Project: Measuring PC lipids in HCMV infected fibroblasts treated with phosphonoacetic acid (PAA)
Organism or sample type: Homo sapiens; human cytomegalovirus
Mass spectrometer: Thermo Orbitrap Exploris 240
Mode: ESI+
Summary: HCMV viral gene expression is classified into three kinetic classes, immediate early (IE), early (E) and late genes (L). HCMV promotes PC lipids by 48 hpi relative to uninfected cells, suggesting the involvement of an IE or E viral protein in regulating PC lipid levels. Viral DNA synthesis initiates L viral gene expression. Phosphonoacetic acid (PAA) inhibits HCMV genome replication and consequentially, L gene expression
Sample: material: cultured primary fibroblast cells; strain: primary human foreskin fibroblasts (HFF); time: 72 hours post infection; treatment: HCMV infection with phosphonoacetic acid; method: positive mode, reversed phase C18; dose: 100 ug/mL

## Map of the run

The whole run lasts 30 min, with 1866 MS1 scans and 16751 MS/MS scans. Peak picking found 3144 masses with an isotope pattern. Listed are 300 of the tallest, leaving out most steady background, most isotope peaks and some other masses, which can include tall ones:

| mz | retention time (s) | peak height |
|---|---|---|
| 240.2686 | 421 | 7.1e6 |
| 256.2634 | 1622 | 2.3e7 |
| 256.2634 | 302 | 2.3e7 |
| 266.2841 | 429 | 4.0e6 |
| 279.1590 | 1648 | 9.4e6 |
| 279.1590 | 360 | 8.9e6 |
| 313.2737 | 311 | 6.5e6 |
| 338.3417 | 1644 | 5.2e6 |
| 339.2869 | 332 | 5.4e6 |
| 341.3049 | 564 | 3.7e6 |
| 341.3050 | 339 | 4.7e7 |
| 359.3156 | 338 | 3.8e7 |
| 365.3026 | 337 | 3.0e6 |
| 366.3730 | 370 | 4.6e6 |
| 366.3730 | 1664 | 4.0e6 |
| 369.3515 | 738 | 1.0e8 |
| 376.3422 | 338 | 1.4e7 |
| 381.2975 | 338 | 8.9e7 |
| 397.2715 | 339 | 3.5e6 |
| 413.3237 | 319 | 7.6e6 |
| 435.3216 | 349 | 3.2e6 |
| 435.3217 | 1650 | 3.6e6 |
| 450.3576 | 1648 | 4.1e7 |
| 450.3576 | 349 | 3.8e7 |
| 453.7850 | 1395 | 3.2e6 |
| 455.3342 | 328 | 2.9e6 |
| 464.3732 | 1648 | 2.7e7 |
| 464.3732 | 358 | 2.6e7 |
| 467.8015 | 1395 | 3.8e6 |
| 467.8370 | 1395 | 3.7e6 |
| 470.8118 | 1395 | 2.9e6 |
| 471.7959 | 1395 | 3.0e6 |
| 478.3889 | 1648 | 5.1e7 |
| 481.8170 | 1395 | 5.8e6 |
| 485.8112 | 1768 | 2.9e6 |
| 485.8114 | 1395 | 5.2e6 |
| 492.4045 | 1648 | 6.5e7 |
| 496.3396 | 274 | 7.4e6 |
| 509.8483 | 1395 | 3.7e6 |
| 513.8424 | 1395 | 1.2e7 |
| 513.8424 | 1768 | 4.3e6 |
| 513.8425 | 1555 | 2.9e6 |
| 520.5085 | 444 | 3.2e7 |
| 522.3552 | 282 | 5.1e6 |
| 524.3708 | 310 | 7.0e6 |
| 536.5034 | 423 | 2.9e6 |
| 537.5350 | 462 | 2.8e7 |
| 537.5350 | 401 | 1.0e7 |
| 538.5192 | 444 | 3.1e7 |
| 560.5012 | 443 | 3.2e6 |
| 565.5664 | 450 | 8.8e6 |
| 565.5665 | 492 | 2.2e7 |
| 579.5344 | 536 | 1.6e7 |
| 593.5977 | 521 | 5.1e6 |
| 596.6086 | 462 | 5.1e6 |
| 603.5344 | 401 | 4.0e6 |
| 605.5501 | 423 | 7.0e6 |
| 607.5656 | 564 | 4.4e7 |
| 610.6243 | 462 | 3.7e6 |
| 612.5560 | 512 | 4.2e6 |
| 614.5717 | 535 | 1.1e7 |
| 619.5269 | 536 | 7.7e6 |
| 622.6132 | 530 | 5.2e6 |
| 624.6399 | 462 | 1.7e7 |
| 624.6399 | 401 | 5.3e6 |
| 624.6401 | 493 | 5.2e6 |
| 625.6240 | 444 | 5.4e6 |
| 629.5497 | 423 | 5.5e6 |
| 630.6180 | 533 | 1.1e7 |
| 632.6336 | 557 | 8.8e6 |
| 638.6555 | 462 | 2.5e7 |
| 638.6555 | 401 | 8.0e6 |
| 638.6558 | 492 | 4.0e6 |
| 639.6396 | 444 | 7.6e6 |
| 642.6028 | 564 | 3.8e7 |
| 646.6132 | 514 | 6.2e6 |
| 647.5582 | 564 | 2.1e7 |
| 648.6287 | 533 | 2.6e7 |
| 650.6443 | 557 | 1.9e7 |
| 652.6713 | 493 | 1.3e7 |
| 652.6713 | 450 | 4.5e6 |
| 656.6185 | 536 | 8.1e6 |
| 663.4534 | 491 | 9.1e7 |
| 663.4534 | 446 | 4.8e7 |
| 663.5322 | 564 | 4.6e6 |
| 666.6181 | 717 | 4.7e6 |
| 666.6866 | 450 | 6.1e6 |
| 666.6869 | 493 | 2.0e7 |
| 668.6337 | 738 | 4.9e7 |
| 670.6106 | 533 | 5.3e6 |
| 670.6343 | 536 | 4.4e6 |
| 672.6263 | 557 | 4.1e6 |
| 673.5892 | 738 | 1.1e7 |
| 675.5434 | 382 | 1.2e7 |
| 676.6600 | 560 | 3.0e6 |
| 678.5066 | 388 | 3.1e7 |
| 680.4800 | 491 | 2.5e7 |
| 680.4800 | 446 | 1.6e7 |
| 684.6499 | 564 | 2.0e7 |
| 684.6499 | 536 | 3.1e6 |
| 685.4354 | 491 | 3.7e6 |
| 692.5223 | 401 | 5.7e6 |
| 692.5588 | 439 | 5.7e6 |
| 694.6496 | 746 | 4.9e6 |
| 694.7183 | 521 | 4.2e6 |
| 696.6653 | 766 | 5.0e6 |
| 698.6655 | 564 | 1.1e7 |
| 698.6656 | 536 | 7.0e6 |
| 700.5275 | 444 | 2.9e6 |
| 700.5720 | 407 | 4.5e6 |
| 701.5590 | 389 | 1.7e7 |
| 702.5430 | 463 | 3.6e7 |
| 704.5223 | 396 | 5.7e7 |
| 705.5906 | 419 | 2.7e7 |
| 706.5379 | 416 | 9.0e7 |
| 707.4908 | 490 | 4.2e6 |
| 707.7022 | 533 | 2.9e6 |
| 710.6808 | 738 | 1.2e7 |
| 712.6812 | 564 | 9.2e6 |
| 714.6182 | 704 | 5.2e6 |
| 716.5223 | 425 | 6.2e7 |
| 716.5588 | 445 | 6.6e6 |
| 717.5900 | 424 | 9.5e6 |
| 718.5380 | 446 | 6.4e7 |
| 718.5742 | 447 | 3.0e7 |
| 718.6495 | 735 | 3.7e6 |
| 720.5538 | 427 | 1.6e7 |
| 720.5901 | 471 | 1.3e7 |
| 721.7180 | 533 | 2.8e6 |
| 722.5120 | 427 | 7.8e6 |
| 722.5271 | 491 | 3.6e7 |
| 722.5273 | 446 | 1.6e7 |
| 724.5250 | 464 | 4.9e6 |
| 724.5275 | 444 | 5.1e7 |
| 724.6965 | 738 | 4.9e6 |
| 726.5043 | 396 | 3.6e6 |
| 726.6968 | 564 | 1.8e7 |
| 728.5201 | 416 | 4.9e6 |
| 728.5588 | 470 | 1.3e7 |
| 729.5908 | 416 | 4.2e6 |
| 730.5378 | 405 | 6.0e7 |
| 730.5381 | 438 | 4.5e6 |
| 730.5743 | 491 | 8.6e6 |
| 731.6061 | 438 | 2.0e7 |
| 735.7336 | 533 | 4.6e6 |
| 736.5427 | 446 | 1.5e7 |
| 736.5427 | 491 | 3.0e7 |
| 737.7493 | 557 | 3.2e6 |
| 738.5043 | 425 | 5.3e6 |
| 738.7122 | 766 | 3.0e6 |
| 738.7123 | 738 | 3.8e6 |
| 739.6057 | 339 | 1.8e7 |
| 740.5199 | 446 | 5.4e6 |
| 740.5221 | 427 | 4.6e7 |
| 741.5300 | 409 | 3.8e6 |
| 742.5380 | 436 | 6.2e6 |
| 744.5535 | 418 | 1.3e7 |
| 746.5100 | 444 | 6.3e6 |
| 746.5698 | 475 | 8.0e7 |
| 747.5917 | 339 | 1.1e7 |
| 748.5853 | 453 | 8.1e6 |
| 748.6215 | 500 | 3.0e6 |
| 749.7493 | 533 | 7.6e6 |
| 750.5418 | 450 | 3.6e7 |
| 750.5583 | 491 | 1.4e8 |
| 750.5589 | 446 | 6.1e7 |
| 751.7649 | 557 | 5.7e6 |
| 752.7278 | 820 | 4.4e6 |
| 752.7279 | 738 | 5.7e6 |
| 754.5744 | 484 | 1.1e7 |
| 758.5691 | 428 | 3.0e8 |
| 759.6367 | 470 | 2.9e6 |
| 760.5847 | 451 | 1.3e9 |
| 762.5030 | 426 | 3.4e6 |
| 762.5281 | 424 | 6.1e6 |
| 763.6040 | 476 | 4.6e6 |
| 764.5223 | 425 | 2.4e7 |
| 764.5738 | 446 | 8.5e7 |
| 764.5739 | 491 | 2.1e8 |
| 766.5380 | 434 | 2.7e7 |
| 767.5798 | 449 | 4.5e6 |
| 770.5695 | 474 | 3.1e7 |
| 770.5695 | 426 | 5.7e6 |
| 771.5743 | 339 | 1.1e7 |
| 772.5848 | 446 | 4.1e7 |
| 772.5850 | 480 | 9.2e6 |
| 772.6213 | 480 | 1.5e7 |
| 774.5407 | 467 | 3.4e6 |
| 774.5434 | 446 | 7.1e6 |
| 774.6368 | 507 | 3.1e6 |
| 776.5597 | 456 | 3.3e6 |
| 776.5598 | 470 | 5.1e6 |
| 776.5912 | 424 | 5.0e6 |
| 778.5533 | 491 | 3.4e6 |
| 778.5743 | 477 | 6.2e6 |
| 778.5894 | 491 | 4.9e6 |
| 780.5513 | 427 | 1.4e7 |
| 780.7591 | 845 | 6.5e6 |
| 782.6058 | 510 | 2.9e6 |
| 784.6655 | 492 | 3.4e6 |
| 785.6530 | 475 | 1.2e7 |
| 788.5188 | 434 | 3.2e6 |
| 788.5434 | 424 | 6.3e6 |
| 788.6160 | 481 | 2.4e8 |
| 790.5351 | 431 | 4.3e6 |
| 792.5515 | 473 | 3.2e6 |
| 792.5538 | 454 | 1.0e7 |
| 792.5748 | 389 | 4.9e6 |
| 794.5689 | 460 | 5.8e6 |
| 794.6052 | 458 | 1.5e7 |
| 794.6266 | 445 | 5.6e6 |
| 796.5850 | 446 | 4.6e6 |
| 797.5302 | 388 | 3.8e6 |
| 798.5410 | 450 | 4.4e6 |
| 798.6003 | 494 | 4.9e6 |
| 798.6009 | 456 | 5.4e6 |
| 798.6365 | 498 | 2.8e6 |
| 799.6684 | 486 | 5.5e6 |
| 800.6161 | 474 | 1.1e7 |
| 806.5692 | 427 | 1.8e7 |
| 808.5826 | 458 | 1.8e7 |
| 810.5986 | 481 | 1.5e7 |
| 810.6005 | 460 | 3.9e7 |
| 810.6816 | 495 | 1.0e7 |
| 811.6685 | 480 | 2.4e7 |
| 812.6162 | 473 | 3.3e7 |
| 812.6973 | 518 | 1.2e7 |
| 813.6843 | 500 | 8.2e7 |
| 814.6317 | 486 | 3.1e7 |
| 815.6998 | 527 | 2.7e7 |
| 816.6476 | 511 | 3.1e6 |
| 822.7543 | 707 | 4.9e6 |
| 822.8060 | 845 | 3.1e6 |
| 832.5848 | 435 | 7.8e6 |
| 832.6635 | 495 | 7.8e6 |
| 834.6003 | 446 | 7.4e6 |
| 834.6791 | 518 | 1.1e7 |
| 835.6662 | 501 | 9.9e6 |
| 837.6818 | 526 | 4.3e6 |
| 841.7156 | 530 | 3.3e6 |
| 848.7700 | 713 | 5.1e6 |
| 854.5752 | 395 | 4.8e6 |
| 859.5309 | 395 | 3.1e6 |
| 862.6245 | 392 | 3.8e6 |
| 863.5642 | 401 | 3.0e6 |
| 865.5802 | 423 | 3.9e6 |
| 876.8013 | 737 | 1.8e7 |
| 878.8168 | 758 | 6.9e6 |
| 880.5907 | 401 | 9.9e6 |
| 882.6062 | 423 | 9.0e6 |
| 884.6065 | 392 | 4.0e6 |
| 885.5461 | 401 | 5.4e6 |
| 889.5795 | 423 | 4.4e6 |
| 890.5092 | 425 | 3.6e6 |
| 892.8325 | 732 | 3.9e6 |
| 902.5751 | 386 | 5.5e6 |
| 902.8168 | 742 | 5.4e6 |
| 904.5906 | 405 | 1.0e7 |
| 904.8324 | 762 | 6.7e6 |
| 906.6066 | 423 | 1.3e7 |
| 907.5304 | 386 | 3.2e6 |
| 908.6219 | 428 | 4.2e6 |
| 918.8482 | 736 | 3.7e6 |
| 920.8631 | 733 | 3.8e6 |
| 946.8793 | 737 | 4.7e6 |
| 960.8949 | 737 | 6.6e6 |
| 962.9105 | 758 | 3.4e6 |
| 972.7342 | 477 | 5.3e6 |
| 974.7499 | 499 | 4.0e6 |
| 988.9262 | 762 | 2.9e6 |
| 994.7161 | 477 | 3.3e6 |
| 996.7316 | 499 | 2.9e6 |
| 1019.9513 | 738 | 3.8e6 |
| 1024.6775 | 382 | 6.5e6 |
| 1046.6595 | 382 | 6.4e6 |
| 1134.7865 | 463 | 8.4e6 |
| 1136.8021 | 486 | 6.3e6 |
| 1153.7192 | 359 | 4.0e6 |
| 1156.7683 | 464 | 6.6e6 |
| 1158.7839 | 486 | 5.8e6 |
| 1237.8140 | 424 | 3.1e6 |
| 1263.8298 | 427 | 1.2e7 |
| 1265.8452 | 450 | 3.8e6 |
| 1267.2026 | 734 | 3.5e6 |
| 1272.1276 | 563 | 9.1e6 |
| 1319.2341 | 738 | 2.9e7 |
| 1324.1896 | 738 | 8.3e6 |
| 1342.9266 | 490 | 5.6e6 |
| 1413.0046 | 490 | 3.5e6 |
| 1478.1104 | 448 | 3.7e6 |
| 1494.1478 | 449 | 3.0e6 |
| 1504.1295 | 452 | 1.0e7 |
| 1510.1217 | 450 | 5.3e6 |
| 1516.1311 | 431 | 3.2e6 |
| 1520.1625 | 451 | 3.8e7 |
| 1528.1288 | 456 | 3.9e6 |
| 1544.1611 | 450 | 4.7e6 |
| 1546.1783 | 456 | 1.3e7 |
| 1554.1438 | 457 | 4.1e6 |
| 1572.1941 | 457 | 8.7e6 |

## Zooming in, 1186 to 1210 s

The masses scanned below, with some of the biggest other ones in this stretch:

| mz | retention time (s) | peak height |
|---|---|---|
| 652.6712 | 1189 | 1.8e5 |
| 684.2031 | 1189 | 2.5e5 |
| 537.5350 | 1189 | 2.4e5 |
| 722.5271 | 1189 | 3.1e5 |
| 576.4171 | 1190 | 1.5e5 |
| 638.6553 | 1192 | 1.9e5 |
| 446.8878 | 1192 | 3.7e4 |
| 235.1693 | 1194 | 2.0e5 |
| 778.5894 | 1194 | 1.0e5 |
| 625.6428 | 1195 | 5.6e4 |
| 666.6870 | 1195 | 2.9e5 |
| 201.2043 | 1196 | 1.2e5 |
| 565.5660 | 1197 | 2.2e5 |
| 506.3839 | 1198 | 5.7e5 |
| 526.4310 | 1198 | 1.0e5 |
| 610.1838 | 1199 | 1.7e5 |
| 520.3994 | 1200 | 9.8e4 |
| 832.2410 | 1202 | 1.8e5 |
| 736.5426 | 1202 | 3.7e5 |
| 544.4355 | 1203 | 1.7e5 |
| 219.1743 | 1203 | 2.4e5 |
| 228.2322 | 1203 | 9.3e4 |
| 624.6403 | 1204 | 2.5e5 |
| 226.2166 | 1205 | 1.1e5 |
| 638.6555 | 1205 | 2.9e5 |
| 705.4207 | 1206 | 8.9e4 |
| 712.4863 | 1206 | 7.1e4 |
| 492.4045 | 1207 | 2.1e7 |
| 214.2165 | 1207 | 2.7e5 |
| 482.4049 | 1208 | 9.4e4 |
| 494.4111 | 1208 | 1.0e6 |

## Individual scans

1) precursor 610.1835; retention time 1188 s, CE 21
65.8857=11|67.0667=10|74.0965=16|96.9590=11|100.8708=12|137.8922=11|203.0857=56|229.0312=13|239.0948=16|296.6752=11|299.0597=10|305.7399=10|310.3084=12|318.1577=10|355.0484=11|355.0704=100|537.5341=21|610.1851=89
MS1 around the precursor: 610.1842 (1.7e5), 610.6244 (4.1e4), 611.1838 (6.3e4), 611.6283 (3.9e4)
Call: Likely siloxane background ion. A better scan would help confirm this. Confidence 0.93.

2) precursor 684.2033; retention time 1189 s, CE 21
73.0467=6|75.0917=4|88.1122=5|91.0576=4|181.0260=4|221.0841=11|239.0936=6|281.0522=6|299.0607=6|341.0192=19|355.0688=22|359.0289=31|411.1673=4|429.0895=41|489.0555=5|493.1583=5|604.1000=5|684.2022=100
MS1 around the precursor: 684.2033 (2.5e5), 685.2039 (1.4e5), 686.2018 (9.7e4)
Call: No formula scored well. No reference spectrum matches.

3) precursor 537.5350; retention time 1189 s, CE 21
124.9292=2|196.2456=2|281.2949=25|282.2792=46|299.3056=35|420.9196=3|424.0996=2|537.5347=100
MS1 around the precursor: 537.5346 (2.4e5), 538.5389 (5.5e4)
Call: Likely N-[2-(hexadecanoylamino)ethyl]hexadecanamide, CCCCCCCCCCCCCCCC(=O)NCCNC(=O)CCCCCCCCCCCCCCC or a close isomer (C34H68N2O2, [M+H]+). Confidence 0.72. Likely class: Fatty Acyls.
Fragment ions: 281.2949 C18H37N2+; 282.2792 C18H36NO+; 299.3056 C18H39N2O+; 537.5347 C34H69N2O2+ precursor

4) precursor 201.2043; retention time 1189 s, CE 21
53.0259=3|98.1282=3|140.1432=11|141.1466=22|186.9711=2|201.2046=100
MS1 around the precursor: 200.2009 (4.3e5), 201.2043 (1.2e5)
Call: The ion is C12H26NO+. What was isolated is the M+1 isotope of that ion.

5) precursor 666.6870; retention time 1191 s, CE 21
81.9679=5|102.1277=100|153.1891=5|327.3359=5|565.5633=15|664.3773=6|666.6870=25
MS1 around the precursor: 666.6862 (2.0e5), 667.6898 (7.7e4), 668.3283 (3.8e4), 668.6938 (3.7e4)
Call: Tentative formulas, best first: C42H88N3O2+, score 0.09. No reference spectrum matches.

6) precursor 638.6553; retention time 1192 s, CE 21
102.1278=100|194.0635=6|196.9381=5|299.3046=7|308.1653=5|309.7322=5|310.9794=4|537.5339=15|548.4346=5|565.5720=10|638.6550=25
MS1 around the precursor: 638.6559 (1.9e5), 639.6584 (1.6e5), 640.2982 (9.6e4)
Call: Tentative formulas, best first: C40H84N3O2+, score 0.17. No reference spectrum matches.

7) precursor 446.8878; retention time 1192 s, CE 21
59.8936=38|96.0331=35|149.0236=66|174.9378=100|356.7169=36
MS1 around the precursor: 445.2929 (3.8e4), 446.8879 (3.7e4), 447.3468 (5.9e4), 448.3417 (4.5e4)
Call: Likely inorganic or metal-containing ion. Confidence 0.65. The spectrum may be mixed.

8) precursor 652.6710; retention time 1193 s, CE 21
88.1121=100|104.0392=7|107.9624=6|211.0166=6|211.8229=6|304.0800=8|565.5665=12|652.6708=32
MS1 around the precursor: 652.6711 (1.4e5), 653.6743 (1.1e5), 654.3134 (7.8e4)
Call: Tentative formulas, best first: C41H86N3O2+, score 0.13. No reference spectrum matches.

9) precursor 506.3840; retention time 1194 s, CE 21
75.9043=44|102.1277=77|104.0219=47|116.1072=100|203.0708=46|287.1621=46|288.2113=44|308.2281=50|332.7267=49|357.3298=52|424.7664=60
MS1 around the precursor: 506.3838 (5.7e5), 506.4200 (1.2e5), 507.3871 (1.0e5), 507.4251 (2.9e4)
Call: The ion is C30H52NO5+. A better scan would help confirm this. Some main peaks are unassigned, so the spectrum may be mixed.

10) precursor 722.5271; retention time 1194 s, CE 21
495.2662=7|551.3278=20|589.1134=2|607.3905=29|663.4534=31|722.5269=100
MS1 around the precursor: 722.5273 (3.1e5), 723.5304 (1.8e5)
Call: Precursor loses C3H9N to 663.4534. Tentative formulas, best first: C45H73NO4P+, score 0.26. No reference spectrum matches.

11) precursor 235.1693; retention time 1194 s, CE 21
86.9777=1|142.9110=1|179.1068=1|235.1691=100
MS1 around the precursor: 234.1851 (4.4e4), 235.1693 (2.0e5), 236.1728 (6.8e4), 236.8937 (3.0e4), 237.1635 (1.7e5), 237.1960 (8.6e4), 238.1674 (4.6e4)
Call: Ion formula probably C15H23O2+.

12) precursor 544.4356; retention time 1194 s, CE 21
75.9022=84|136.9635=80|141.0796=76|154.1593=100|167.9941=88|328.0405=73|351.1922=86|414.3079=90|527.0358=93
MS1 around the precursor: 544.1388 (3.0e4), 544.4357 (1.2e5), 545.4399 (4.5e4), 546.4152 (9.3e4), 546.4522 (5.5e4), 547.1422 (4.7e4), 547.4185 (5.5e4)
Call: Ion formula probably C34H58NO4+.

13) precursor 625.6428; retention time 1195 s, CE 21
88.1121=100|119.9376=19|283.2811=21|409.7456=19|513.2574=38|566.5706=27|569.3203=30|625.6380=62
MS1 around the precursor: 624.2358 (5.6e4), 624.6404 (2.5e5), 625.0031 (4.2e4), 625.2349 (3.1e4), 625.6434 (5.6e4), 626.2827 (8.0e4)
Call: No formula scored well. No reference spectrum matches. The spectrum may be mixed.

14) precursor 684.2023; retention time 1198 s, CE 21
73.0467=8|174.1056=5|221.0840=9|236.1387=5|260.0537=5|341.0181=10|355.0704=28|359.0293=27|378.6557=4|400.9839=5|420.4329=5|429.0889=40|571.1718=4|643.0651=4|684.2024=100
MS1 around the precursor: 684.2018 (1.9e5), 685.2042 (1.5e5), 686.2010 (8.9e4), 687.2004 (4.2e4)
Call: Likely siloxane background ion. Confidence 0.95.

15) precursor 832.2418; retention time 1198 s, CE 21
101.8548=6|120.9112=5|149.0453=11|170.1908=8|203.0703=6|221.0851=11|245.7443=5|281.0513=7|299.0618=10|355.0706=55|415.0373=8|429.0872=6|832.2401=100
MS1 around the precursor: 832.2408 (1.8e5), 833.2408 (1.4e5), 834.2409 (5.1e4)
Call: No formula scored well. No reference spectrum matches.

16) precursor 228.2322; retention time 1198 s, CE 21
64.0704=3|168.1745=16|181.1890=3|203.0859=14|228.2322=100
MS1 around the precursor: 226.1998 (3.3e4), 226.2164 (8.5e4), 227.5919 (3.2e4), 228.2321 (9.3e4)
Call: Ion formula probably C14H30NO+.

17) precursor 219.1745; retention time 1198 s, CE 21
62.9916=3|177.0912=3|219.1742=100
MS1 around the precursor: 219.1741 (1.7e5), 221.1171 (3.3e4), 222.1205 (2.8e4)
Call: Ion formula probably C15H23O+. A better scan would help confirm this.

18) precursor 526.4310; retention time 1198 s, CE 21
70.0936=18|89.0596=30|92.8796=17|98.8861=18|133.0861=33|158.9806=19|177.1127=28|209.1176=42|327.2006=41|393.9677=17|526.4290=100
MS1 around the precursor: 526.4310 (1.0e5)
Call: Ion formula probably C27H60NO8+. The call may need more than this one scan. Confidence 0.79.
Structure candidates for C27H56O8 [M+NH4]+, most likely first: CCCCCCCCCCCCCOCCOCCOCCOCCOCCOCCOCCO (0.13); CC(C)CCCCCCCCCCOCCOCCOCCOCCOCCOCCOCCO (0.10); none of these (0.77)
Fragment ions: 209.1176 C12H17O3+; 327.2006 C14H31O8+; 526.4290 C27H60NO8+ precursor

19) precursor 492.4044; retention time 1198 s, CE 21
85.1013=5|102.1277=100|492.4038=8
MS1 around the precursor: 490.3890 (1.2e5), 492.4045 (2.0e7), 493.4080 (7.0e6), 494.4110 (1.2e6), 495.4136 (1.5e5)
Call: Ion formula probably C30H54NO4+. Confidence 0.62.
Fragment ions: 85.1013 C6H13+; 102.1277 C6H16N+; 492.4038 C30H54NO4+ precursor

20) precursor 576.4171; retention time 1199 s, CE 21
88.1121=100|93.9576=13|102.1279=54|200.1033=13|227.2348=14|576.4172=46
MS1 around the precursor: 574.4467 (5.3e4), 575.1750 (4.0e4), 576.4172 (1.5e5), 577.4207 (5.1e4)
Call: No formula scored well. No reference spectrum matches.

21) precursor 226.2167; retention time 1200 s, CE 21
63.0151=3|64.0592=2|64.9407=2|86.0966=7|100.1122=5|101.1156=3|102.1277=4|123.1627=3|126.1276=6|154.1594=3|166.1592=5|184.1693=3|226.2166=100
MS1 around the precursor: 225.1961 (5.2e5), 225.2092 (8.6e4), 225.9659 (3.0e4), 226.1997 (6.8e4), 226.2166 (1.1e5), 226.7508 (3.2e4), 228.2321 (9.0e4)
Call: Ion formula probably C14H28NO+. Confidence 0.84. The spectrum may be mixed.
Fragment ions: 86.0966 C5H12N+; 100.1122 C6H14N+; 102.1277 C6H16N+; 126.1276 C8H16N+; 154.1594 C10H20N+ (loss of C4H8O); 166.1592 C11H20N+ (loss of C3H8O); 184.1693 C11H22NO+ (loss of C3H6); 226.2166 C14H28NO+ precursor

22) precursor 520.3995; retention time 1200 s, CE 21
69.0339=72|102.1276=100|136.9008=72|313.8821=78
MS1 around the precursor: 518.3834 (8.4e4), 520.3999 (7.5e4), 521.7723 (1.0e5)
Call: Ion formula probably C31H54NO5+. Confidence 0.52.
Fragment ions: 69.0339 C4H5O+; 102.1276 C6H16N+

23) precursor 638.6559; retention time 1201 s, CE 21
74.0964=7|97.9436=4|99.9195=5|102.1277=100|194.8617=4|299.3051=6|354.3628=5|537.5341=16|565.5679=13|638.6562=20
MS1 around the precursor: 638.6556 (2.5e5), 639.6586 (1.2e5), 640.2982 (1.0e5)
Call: Tentative formulas, best first: C40H84N3O2+, score 0.64. If C40H84N3O2+: assigned ions: 565.5679 C36H73N2O2+, 537.5341 C34H69N2O2+, 299.3051 C18H39N2O+, 102.1277 C6H16N+, 74.0964 C4H12N+. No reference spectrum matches.

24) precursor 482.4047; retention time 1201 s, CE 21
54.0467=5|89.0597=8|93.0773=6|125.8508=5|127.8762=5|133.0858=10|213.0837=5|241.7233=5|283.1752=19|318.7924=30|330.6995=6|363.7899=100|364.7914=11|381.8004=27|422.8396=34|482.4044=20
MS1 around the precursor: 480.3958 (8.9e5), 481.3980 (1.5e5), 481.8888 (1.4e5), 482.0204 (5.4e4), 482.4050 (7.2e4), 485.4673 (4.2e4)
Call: Ion formula probably C25H56NO7+. The call may need more than this one scan. Some main peaks are unassigned, so the spectrum may be mixed. The spectrum may be mixed.

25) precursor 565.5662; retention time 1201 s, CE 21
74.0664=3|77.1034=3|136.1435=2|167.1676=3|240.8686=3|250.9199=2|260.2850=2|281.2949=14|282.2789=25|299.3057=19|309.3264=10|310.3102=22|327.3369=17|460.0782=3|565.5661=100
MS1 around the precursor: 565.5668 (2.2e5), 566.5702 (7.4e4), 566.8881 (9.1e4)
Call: Likely N-[2-(hexadecanoylamino)ethyl]octadecanamide, CCCCCCCCCCCCCCCCCC(=O)NCCNC(=O)CCCCCCCCCCCCCCC or a close isomer (C36H72N2O2, [M+H]+). Confidence 0.72.
Fragment ions: 281.2949 C18H37N2+; 282.2789 C18H36NO+; 299.3057 C18H39N2O+; 309.3264 C20H41N2+; 310.3102 C20H40NO+; 327.3369 C20H43N2O+; 565.5661 C36H73N2O2+ precursor

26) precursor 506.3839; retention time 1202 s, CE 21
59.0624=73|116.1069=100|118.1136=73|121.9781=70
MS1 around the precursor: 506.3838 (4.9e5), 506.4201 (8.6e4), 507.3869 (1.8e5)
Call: Ion formula probably C30H52NO5+. Some main peaks are unassigned, so the spectrum may be mixed.

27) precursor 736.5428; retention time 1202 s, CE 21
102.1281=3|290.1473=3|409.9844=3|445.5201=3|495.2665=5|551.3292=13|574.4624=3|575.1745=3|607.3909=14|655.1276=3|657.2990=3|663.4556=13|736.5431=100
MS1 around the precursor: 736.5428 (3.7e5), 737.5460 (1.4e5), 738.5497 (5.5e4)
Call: Ion formula probably C51H71NNaO+. A better scan would help confirm this. Confidence 0.81.
Fragment ions: 102.1281 C6H16N+; 495.2665 C35H36NaO+; 551.3292 C39H44NaO+; 607.3909 C43H52NaO+; 736.5431 C51H71NNaO+ precursor

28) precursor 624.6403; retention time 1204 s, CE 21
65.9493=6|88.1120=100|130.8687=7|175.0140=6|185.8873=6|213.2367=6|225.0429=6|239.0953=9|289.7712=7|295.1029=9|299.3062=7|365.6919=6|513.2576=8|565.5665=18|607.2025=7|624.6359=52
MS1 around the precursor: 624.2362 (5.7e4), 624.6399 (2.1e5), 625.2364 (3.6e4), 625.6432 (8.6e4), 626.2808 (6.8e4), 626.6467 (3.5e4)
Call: Precursor loses C3H9N to 565.5665. No formula scored well. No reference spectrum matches.

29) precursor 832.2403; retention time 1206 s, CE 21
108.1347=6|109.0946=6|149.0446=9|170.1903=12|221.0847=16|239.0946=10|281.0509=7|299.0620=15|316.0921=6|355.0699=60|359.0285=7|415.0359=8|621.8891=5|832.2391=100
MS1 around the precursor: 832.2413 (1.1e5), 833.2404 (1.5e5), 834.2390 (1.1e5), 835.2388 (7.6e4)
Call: No formula scored well. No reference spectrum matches.

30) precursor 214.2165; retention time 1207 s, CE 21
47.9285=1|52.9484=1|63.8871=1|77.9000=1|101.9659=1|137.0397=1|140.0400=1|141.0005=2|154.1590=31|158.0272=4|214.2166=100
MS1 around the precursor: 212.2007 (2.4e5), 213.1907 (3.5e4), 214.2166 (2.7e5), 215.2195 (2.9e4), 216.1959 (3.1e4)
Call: The ion is C13H28NO+. A better scan would help confirm this. Confidence 0.97.
Fragment ions: 154.1590 C10H20N+ (loss of C3H8O); 214.2166 C13H28NO+ precursor

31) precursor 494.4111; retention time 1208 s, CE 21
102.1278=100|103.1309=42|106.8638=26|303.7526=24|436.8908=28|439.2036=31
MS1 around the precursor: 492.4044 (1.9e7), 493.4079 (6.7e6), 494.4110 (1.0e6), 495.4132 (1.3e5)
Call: Ion formula probably C30H54NO4+. What was isolated is the M+2 isotope of that ion.

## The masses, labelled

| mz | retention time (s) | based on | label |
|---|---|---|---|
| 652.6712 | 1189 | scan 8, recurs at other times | not assigned (perhaps background, or a peak's tail) |
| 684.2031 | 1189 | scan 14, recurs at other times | probably a siloxane background ion (perhaps background, or a peak's tail) |
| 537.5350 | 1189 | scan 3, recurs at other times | likely N-[2-(hexadecanoylamino)ethyl]hexadecanamide or an isomer, C34H68N2O2 [M+H]+, usually a lab contaminant (perhaps background, or a peak's tail) |
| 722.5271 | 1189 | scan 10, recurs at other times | not assigned (perhaps background, or a peak's tail) |
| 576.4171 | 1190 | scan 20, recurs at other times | not assigned (perhaps background, or a peak's tail) |
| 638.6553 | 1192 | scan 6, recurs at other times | not assigned (perhaps background, or a peak's tail) |
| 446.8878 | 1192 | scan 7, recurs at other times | probably an inorganic or metal-containing ion (perhaps background, or a peak's tail) |
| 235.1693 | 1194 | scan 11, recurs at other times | tentatively C15H23O2+ (perhaps background, or a peak's tail) |
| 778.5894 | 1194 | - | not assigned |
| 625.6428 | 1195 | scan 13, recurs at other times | not assigned (perhaps background, or a peak's tail) |
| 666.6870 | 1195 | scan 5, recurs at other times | not assigned (perhaps background, or a peak's tail) |
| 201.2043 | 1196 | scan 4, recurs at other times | perhaps an isotope peak of C12H26NO+ (perhaps background, or a peak's tail) |
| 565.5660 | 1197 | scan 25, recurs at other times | likely N-[2-(hexadecanoylamino)ethyl]octadecanamide or an isomer, C36H72N2O2 [M+H]+, usually a lab contaminant (perhaps background, or a peak's tail) |
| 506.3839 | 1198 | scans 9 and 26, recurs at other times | probably C30H52NO5+ (the spectrum may be mixed) (perhaps background, or a peak's tail) |
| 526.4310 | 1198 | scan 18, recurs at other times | tentatively C27H60NO8+ (perhaps background, or a peak's tail) |
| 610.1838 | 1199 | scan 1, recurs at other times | probably a siloxane background ion (perhaps background, or a peak's tail) |
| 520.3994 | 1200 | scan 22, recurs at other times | tentatively C31H54NO5+ (perhaps background, or a peak's tail) |
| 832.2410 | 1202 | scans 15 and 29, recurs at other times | not assigned (perhaps background, or a peak's tail) |
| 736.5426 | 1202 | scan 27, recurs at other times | tentatively C51H71NNaO+ (perhaps background, or a peak's tail) |
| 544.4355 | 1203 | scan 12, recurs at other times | tentatively C34H58NO4+ (perhaps background, or a peak's tail) |
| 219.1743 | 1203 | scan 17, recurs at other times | tentatively C15H23O+ (perhaps background, or a peak's tail) |
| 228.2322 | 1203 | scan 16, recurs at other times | tentatively C14H30NO+ (perhaps background, or a peak's tail) |
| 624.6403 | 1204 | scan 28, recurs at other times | not assigned (perhaps background, or a peak's tail) |
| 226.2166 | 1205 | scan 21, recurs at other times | tentatively C14H28NO+ (the spectrum may be mixed) (perhaps background, or a peak's tail) |
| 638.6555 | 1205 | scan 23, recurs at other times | not assigned (perhaps background, or a peak's tail) |
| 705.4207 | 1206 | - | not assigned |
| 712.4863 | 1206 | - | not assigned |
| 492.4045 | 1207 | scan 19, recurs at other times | tentatively C30H54NO4+ (perhaps background, or a peak's tail) |
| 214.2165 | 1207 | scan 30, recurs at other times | probably C13H28NO+ (perhaps background, or a peak's tail) |
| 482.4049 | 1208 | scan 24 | tentatively C25H56NO7+ (the spectrum may be mixed) |
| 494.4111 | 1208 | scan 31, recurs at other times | perhaps an isotope peak of C30H54NO4+ (perhaps background, or a peak's tail) |